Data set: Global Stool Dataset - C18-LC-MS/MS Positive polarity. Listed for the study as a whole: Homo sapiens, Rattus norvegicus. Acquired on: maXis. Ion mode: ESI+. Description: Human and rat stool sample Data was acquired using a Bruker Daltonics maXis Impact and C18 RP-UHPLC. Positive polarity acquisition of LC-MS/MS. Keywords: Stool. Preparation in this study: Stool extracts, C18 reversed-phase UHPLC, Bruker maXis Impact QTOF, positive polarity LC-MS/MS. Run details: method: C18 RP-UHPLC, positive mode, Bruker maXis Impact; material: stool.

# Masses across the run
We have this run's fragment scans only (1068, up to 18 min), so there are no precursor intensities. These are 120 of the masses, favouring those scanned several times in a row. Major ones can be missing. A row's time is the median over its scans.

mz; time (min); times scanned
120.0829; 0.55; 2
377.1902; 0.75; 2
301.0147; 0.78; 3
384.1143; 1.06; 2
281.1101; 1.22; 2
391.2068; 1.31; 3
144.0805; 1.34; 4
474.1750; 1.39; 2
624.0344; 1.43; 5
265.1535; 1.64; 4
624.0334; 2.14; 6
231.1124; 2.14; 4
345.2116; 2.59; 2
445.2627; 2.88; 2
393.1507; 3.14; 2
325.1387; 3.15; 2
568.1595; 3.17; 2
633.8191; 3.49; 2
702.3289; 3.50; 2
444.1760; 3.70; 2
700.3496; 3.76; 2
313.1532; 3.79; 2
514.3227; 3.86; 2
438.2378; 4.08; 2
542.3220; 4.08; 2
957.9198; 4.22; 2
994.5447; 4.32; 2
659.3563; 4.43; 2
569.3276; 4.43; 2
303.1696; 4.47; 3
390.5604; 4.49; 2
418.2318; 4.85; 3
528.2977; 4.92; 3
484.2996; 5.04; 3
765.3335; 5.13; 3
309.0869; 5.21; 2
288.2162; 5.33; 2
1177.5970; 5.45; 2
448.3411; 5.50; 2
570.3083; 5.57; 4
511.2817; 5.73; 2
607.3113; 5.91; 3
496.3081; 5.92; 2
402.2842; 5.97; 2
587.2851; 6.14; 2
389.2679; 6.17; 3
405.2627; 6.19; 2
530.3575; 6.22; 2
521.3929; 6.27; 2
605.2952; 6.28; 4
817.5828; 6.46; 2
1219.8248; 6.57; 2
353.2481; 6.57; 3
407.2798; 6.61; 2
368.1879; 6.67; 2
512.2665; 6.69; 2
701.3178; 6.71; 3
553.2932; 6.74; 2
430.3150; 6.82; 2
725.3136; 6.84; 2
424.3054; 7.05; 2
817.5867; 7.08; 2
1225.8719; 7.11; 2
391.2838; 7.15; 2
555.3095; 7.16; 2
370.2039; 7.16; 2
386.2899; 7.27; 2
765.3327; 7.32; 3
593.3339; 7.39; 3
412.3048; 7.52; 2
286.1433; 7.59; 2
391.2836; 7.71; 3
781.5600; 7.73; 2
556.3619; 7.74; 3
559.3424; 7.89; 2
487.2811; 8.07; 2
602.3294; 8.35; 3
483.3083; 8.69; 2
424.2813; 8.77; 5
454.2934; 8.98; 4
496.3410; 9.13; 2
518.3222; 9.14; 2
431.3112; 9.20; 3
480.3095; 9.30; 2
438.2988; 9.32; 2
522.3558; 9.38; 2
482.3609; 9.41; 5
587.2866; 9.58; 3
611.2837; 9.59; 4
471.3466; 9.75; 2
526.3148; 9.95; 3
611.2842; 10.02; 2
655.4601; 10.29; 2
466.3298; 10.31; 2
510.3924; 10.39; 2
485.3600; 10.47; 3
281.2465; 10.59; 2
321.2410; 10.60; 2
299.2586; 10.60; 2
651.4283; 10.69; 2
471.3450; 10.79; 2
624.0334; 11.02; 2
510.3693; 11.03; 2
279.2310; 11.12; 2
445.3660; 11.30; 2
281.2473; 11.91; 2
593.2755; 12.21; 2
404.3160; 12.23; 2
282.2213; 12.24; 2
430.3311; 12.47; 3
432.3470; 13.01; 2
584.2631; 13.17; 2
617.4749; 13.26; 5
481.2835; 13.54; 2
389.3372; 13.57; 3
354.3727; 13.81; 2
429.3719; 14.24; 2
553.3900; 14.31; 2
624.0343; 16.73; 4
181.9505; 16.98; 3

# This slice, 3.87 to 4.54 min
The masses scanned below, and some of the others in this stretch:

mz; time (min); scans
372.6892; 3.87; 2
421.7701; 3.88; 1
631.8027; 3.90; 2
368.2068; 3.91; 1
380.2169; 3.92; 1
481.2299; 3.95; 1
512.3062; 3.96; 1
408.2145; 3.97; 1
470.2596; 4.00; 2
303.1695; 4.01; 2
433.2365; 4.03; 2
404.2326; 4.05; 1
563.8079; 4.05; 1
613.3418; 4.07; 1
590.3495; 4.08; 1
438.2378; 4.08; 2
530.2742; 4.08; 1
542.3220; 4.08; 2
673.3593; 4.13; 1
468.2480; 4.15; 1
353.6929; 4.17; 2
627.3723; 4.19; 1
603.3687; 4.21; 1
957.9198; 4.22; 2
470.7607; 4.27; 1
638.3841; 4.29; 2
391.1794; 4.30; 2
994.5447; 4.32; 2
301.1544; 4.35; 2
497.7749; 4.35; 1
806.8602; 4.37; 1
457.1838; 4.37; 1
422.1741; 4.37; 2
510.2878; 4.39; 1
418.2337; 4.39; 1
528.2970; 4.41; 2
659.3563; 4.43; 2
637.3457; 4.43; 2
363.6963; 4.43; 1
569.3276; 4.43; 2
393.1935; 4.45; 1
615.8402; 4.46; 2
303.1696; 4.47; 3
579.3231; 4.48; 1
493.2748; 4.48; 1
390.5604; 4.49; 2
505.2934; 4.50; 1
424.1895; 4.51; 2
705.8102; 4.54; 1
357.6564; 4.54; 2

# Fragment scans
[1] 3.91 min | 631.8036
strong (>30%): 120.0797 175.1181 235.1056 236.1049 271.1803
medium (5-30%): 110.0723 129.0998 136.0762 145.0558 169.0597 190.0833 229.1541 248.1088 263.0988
Low-mass fragments fit 136.0762 C8H10NO+. No confident formula. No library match.

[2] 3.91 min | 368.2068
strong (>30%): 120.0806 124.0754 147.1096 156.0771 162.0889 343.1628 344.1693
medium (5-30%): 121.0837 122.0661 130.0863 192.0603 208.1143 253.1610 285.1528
Low-mass fragments fit 120.0806 C8H10N+. No confident formula. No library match.

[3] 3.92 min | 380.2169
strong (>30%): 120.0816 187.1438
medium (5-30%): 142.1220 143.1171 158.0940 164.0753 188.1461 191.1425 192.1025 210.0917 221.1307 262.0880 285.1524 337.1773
Best ion formula, uncertain: C19H30N3O5+. (p = 0.53).
Fragment ions:
- m/z 337.1773 C17H25N2O5+ loss of C2H5N
- m/z 221.1307 C17H17+
- m/z 192.1025 C11H14NO2+
- m/z 191.1425 C13H19O+
- m/z 187.1438 C9H19N2O2+
- m/z 143.1171 C7H15N2O+
- m/z 142.1220 C8H16NO+
- m/z 120.0816 C8H10N+
Possible structures for C19H29N3O5 [M+H]+ (probability):
- Phe-Ile-Thr, CCC(C)C(NC(=O)C(N)Cc1ccccc1)C(=O)NC(C(=O)O)C(C)O: 0.06
- Thr-Leu-Phe, CC(C)CC(NC(=O)C(N)C(C)O)C(=O)NC(Cc1ccccc1)C(=O)O: 0.06
- Thr-Ile-Phe, CCC(C)C(NC(=O)C(N)C(C)O)C(=O)NC(Cc1ccccc1)C(=O)O: 0.04
- something else: 0.84

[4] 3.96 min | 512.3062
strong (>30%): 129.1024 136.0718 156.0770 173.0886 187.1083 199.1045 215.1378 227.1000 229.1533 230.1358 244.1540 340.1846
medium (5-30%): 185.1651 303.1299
Low-mass fragments fit 129.1024 C6H13N2O+. No confident formula. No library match.

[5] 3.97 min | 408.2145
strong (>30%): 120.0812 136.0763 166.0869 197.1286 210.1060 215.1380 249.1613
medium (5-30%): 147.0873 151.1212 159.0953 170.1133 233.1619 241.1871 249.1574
Best ion formula, uncertain: C20H30N3O6+. This scan alone may not settle the call. (p = 0.86).
Fragment ions:
- m/z 249.1574 C14H21N2O2+
- m/z 215.1380 C10H19N2O3+
- m/z 197.1286 C10H17N2O2+
- m/z 166.0869 C9H12NO2+
- m/z 136.0763 C8H10NO+
- m/z 120.0812 C8H10N+
Possible structures for C20H29N3O6 [M+H]+ (probability):
- Glu-Ile-Phe, CCC(C)C(NC(=O)C(N)CCC(=O)O)C(=O)NC(Cc1ccccc1)C(=O)O: 0.12
- Glu-Leu-Phe, CC(C)CC(NC(=O)C(N)CCC(=O)O)C(=O)NC(Cc1ccccc1)C(=O)O: 0.06
- something else: 0.82

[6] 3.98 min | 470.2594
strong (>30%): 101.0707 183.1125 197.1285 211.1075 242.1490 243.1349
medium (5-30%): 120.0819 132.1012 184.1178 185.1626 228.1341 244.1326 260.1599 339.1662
Ion C21H36N5O7+, likely [M+H]+ of C21H35N5O7; structure open. (p = 0.83).
Fragment ions:
- m/z 339.1662 C15H23N4O5+
- m/z 260.1599 C11H22N3O4+
- m/z 244.1326 C15H18NO2+
- m/z 243.1349 C11H19N2O4+
- m/z 242.1490 C11H20N3O3+
- m/z 228.1341 C10H18N3O3+
- m/z 211.1075 C10H15N2O3+
- m/z 197.1285 C10H17N2O2+
- m/z 183.1125 C9H15N2O2+
- m/z 132.1012 C6H14NO2+
- m/z 101.0707 C4H9N2O+
Possible structures for C21H35N5O7 [M+H]+ (probability):
- CC(C)CC(NC(=O)C(CCC(N)=O)NC(=O)C(NC(=O)C1CCC(=O)N1)C(C)C)C(=O)O (in silico): 0.08
- CCC(C)C(NC(=O)C(CCC(N)=O)NC(=O)C(NC(=O)C1CCC(=O)N1)C(C)C)C(=O)O (in silico): 0.07
- something else: 0.85

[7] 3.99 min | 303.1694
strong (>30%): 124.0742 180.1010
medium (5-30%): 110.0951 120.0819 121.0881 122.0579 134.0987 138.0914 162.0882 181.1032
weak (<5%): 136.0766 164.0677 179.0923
Ion C17H23N2O3+, likely [M+H]+ of C17H22N2O3; structure open. This scan alone may not settle the call. (p = 0.82).
Fragment ions:
- m/z 180.1010 C10H14NO2+
- m/z 138.0914 C8H12NO+
- m/z 121.0881 C8H11N+•
- m/z 110.0951 C7H12N+

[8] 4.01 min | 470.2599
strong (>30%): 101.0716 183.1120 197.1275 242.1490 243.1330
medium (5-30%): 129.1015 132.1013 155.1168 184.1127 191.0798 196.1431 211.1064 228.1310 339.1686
Ion C21H36N5O7+, likely [M+H]+ of C21H35N5O7; structure open. (p = 0.83).
Fragment ions:
- m/z 339.1686 C20H23N2O3+
- m/z 243.1330 C11H19N2O4+
- m/z 242.1490 C11H20N3O3+
- m/z 228.1310 C5H18N5O5+
- m/z 211.1064 C10H15N2O3+
- m/z 197.1275 C10H17N2O2+
- m/z 196.1431 C10H18N3O+
- m/z 183.1120 C9H15N2O2+
- m/z 155.1168 C8H15N2O+
- m/z 132.1013 C6H14NO2+
- m/z 129.1015 C6H13N2O+
- m/z 101.0716 C4H9N2O+
Possible structures for C21H35N5O7 [M+H]+ (probability):
- CC(C)CC(NC(=O)C(CCC(N)=O)NC(=O)C(NC(=O)C1CCC(=O)N1)C(C)C)C(=O)O (in silico): 0.08
- CCC(C)C(NC(=O)C(CCC(N)=O)NC(=O)C(NC(=O)C1CCC(=O)N1)C(C)C)C(=O)O (in silico): 0.07
- something else: 0.85

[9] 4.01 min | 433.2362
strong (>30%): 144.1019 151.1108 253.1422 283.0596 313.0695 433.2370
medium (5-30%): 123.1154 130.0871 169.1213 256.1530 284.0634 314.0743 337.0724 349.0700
Best ion formula, uncertain: C20H37N2O6S+. This scan alone may not settle the call.

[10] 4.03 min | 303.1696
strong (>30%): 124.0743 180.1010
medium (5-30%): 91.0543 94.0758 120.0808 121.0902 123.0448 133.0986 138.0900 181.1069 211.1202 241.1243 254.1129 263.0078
Ion C17H23N2O3+, likely [M+H]+ of C17H22N2O3; structure open. (p = 0.84).
Fragment ions:
- m/z 211.1202 C11H17NO3+•
- m/z 180.1010 C10H14NO2+
- m/z 138.0900 C8H12NO+
- m/z 124.0743 C7H10NO+
- m/z 123.0448 C7H7O2+
- m/z 120.0808 C8H10N+
- m/z 91.0543 C7H7+

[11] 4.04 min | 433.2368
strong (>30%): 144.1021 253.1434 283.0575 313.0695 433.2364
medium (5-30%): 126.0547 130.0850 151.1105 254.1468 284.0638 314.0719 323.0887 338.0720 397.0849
Best ion formula, uncertain: C20H37N2O6S+. This scan alone may not settle the call. Some main peaks are unassigned, so the spectrum may be mixed.

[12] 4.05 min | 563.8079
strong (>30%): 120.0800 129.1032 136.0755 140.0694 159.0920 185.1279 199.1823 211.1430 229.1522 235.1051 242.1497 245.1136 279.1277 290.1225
Low-mass fragments fit 120.0800 C8H10N+. No confident formula. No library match.

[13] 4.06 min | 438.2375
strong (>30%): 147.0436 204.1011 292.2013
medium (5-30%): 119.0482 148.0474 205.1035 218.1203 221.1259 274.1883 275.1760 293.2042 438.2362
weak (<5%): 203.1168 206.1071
Level 3: C25H31N3O4 | [M+H]+ | Dicoumaroyl Spermidine or isomer | O=C(C=Cc1ccc(O)cc1)NCCCCNCCCNC(=O)C=Cc1ccc(O)cc1. Class: Benzenoids > Benzene and substituted derivatives.
Fragment ions:
- m/z 438.2362 precursor
- m/z 292.2013 C16H26N3O2+
- m/z 275.1760 C16H23N2O2+
- m/z 204.1011 C12H14NO2+
- m/z 203.1168 C12H15N2O+
- m/z 147.0436 C9H7O2+
- m/z 119.0482 C8H7O+

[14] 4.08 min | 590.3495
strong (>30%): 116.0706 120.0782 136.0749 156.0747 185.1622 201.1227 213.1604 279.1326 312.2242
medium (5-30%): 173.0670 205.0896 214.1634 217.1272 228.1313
Best ion formula, uncertain: C30H48N5O7+. This scan alone may not settle the call. (p = 0.69).
Fragment ions:
- m/z 312.2242 C11H30N5O5+
- m/z 279.1326 C14H19N2O4+
- m/z 228.1313 C5H18N5O5+
- m/z 213.1604 C11H21N2O2+
- m/z 205.0896 C15H11N+•
- m/z 201.1227 C9H17N2O3+
- m/z 173.0670 C5H9N4O3+
- m/z 136.0749 C8H10NO+
- m/z 116.0706 C5H10NO2+
Possible structures for C30H47N5O7 [M+H]+ (probability):
- CC(C)CC(N)C(=O)NC(C(=O)NC(C(=O)NC(Cc1ccc(O)cc1)C(=O)N1CCCC1C(=O)O)C(C)C)C(C)C: 0.25
- something else: 0.75

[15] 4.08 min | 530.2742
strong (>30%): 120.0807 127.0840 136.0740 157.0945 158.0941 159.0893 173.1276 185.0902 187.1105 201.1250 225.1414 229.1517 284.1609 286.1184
Low-mass fragments fit 120.0807 C8H10N+. No confident formula. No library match.

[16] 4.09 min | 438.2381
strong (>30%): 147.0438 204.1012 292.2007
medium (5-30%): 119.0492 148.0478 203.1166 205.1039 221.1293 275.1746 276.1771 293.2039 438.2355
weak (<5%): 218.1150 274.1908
Tentative: Dicoumaroyl Spermidine (C25H31N3O4, [M+H]+), O=C(C=Cc1ccc(O)cc1)NCCCCNCCCNC(=O)C=Cc1ccc(O)cc1, or a close isomer.
Fragment ions:
- m/z 438.2355 precursor
- m/z 292.2007 C16H26N3O2+
- m/z 275.1746 C16H23N2O2+
- m/z 274.1908 C16H24N3O+
- m/z 221.1293 C12H17N2O2+
- m/z 204.1012 C12H14NO2+
- m/z 203.1166 C12H15N2O+
- m/z 147.0438 C9H7O2+
- m/z 119.0492 C8H7O+

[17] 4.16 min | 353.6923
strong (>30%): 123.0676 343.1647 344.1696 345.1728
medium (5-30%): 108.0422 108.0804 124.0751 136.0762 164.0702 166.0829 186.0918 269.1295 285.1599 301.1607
Low-mass fragments fit 136.0762 C8H10NO+, 108.0804 C7H10N+. No confident formula. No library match.

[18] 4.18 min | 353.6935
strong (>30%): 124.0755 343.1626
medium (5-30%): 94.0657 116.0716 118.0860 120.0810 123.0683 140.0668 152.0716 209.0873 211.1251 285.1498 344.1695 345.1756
Low-mass fragments fit 120.0810 C8H10N+, 118.0860 C5H12NO2+, 94.0657 C6H8N+. No confident formula. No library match.

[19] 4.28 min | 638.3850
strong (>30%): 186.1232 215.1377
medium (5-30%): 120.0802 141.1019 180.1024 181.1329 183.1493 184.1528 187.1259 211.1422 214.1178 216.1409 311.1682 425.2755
Ion C30H52N7O8+, likely [M+H]+ of C30H51N7O8; structure open. (p = 0.89). Class: Polypeptides.
Fragment ions:
- m/z 425.2755 C21H37N4O5+
- m/z 215.1377 C10H19N2O3+
- m/z 214.1178 C9H16N3O3+
- m/z 186.1232 C8H16N3O2+
- m/z 183.1493 C10H19N2O+
- m/z 181.1329 C10H17N2O+
- m/z 180.1024 C10H14NO2+
- m/z 141.1019 C7H13N2O+
- m/z 120.0802 C8H10N+

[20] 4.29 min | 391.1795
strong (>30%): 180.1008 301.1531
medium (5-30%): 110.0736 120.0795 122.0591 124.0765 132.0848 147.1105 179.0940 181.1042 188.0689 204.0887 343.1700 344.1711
Low-mass fragments fit 124.0765 C7H10NO+. No confident formula. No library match.

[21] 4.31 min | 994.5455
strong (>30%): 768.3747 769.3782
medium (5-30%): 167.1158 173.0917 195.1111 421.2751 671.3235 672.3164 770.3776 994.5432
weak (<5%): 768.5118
Best ion formula, uncertain: C46H76N9O15+. (p = 0.66).
Fragment ions:
- m/z 994.5432 precursor
- m/z 173.0917 C7H13N2O3+

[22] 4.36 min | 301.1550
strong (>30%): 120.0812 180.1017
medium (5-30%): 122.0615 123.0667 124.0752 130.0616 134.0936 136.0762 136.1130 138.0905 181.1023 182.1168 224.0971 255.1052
Best ion formula, uncertain: C17H21N2O3+. This scan alone may not settle the call. (p = 0.74).
Fragment ions:
- m/z 182.1168 C10H16NO2+
- m/z 180.1017 C10H14NO2+
- m/z 138.0905 C8H12NO+
- m/z 136.0762 C8H10NO+
- m/z 124.0752 C7H10NO+
- m/z 120.0812 C8H10N+

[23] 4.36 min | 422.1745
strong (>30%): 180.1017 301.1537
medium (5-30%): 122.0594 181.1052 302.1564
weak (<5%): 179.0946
Best ion formula, uncertain: C20H28N3O5S+. (p = 0.62).
Fragment ions:
- m/z 301.1537 C17H21N2O3+
- m/z 180.1017 C10H14NO2+
- m/z 122.0594 C7H8NO+

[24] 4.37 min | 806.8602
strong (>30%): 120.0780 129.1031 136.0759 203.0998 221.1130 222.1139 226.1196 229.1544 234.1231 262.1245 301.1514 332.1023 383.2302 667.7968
Low-mass fragments fit 136.0759 C8H10NO+, 129.1031 C6H13N2O+. No confident formula. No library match.

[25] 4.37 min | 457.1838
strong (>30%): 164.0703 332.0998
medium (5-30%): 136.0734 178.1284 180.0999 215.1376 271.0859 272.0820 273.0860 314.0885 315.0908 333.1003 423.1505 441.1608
No confident formula. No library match.

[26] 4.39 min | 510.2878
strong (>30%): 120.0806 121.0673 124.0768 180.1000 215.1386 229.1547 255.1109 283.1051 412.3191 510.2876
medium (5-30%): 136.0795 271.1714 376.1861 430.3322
The ion is C27H44NO6S+. Another ion of the same compound would help confirm this. (p = 0.93).
Fragment ions:
- m/z 510.2876 precursor
- m/z 430.3322 C27H44NO3+ loss of SO3
- m/z 412.3191 C27H42NO2+ loss of H2O4S
- m/z 283.1051 C13H17NO6+•
- m/z 271.1714 C15H27O2S+
- m/z 255.1109 C12H17NO5+•
- m/z 136.0795 C5H14NOS+
- m/z 121.0673 C5H13OS+
- m/z 120.0806 C8H10N+

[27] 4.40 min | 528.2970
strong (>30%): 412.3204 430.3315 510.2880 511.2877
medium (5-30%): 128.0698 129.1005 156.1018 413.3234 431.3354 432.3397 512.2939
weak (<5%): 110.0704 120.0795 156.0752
Ion C27H46NO7S+, likely [M+H]+ of C27H45NO7S; structure open. (p = 0.93). Class: Steroids and steroid derivatives.
Fragment ions:
- m/z 510.2880 C27H44NO6S+ loss of H2O
- m/z 430.3315 C27H44NO3+ loss of H2O4S
- m/z 412.3204 C24H46NO2S+
- m/z 156.1018 C8H14NO2+
- m/z 128.0698 C6H10NO2+
- m/z 120.0795 C8H10N+

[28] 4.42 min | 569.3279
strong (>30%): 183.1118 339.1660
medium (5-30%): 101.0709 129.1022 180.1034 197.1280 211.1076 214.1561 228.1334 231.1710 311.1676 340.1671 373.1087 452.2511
Ion C26H45N6O8+, likely [M+H]+ of C26H44N6O8; structure open. (p = 0.94).
Fragment ions:
- m/z 452.2511 C21H34N5O6+
- m/z 373.1087 C12H17N6O8+
- m/z 339.1660 C15H23N4O5+
- m/z 231.1710 C11H23N2O3+
- m/z 228.1334 C10H18N3O3+
- m/z 211.1076 C10H15N2O3+
- m/z 197.1280 C10H17N2O2+
- m/z 183.1118 C9H15N2O2+
- m/z 129.1022 C6H13N2O+
- m/z 101.0709 C4H9N2O+
Possible structures for C26H44N6O8 [M+H]+ (probability):
- CCC(C)C(NC(=O)C(CCC(N)=O)NC(=O)C(NC(=O)C1CCC(=O)N1)C(C)C)C(=O)NC(C(=O)O)C(C)C (in silico): 0.08
- CC(C)CC(NC(=O)C(CCC(N)=O)NC(=O)C(NC(=O)C1CCC(=O)N1)C(C)C)C(=O)NC(C(=O)O)C(C)C (in silico): 0.04
- something else: 0.88

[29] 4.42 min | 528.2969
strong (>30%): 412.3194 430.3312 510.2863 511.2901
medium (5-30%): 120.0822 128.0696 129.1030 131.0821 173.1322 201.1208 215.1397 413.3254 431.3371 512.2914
Ion C27H46NO7S+, likely [M+H]+ of C27H45NO7S; structure open. (p = 0.91). Class: Steroids and steroid derivatives.
Fragment ions:
- m/z 510.2863 C27H44NO6S+ loss of H2O
- m/z 430.3312 C27H44NO3+ loss of H2O4S
- m/z 173.1322 C13H17+
- m/z 128.0696 C6H10NO2+

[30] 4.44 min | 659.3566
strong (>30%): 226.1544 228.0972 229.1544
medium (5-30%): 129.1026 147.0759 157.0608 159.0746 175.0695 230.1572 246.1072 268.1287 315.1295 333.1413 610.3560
Low-mass fragments fit 147.0759 C5H11N2O3+, 129.1026 C6H13N2O+. No confident formula. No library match.

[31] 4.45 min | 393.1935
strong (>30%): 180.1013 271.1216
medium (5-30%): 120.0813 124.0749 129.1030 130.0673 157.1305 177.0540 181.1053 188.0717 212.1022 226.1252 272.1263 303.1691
Low-mass fragments fit 129.1030 C6H13N2O+, 120.0813 C8H10N+. No confident formula. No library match.

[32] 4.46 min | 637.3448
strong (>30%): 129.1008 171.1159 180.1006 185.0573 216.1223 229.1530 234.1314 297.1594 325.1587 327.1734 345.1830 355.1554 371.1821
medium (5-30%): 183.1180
Low-mass fragments fit 171.1159 C13H15+. No confident formula. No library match.

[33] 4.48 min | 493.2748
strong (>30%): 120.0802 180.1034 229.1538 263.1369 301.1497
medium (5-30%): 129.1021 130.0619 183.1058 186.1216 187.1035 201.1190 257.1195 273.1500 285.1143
Low-mass fragments fit 120.0802 C8H10N+. No confident formula. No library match.

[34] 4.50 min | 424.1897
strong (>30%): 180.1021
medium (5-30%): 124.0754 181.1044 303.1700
Ranked ion formulas (unconfirmed): C20H30N3O5S+, score 0.21. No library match.

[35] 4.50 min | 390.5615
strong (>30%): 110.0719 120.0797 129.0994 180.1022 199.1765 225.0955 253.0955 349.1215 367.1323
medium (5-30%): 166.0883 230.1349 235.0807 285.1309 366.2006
No confident formula. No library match.

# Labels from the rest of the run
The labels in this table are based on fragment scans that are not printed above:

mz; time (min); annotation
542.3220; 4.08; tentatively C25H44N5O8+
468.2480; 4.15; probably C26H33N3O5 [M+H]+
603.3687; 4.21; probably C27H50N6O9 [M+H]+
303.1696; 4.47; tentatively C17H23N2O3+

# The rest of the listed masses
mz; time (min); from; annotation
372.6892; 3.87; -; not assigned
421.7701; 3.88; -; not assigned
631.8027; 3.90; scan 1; not assigned
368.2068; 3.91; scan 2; not assigned
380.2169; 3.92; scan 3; tentatively C19H30N3O5+
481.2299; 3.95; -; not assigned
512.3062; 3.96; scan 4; not assigned
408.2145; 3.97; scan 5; tentatively C20H30N3O6+
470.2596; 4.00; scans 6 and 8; probably C21H35N5O7 [M+H]+
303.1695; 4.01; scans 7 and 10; probably C17H22N2O3 [M+H]+
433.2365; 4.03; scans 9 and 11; tentatively C20H37N2O6S+
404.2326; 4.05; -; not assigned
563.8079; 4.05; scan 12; not assigned
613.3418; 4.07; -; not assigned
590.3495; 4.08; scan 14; tentatively C30H48N5O7+
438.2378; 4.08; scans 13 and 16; tentatively Dicoumaroyl Spermidine or an isomer, C25H31N3O4 [M+H]+
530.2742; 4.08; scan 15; not assigned
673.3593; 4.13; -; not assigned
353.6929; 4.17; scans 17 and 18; not assigned
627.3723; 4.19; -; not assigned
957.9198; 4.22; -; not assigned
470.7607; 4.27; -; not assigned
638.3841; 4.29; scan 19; probably C30H51N7O8 [M+H]+
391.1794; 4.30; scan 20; not assigned
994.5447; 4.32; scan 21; tentatively C46H76N9O15+
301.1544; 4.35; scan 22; tentatively C17H21N2O3+
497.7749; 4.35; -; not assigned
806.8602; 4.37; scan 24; not assigned
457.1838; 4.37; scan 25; not assigned
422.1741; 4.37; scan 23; tentatively C20H28N3O5S+
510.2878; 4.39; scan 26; probably C27H44NO6S+
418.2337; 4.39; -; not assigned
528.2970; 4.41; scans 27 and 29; probably C27H45NO7S [M+H]+
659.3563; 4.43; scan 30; not assigned
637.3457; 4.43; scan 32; not assigned
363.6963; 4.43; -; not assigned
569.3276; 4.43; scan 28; probably C26H44N6O8 [M+H]+
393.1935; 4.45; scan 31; not assigned
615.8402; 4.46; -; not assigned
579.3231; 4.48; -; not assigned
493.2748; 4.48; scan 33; not assigned
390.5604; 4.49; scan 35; not assigned
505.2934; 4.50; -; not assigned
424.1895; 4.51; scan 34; not assigned
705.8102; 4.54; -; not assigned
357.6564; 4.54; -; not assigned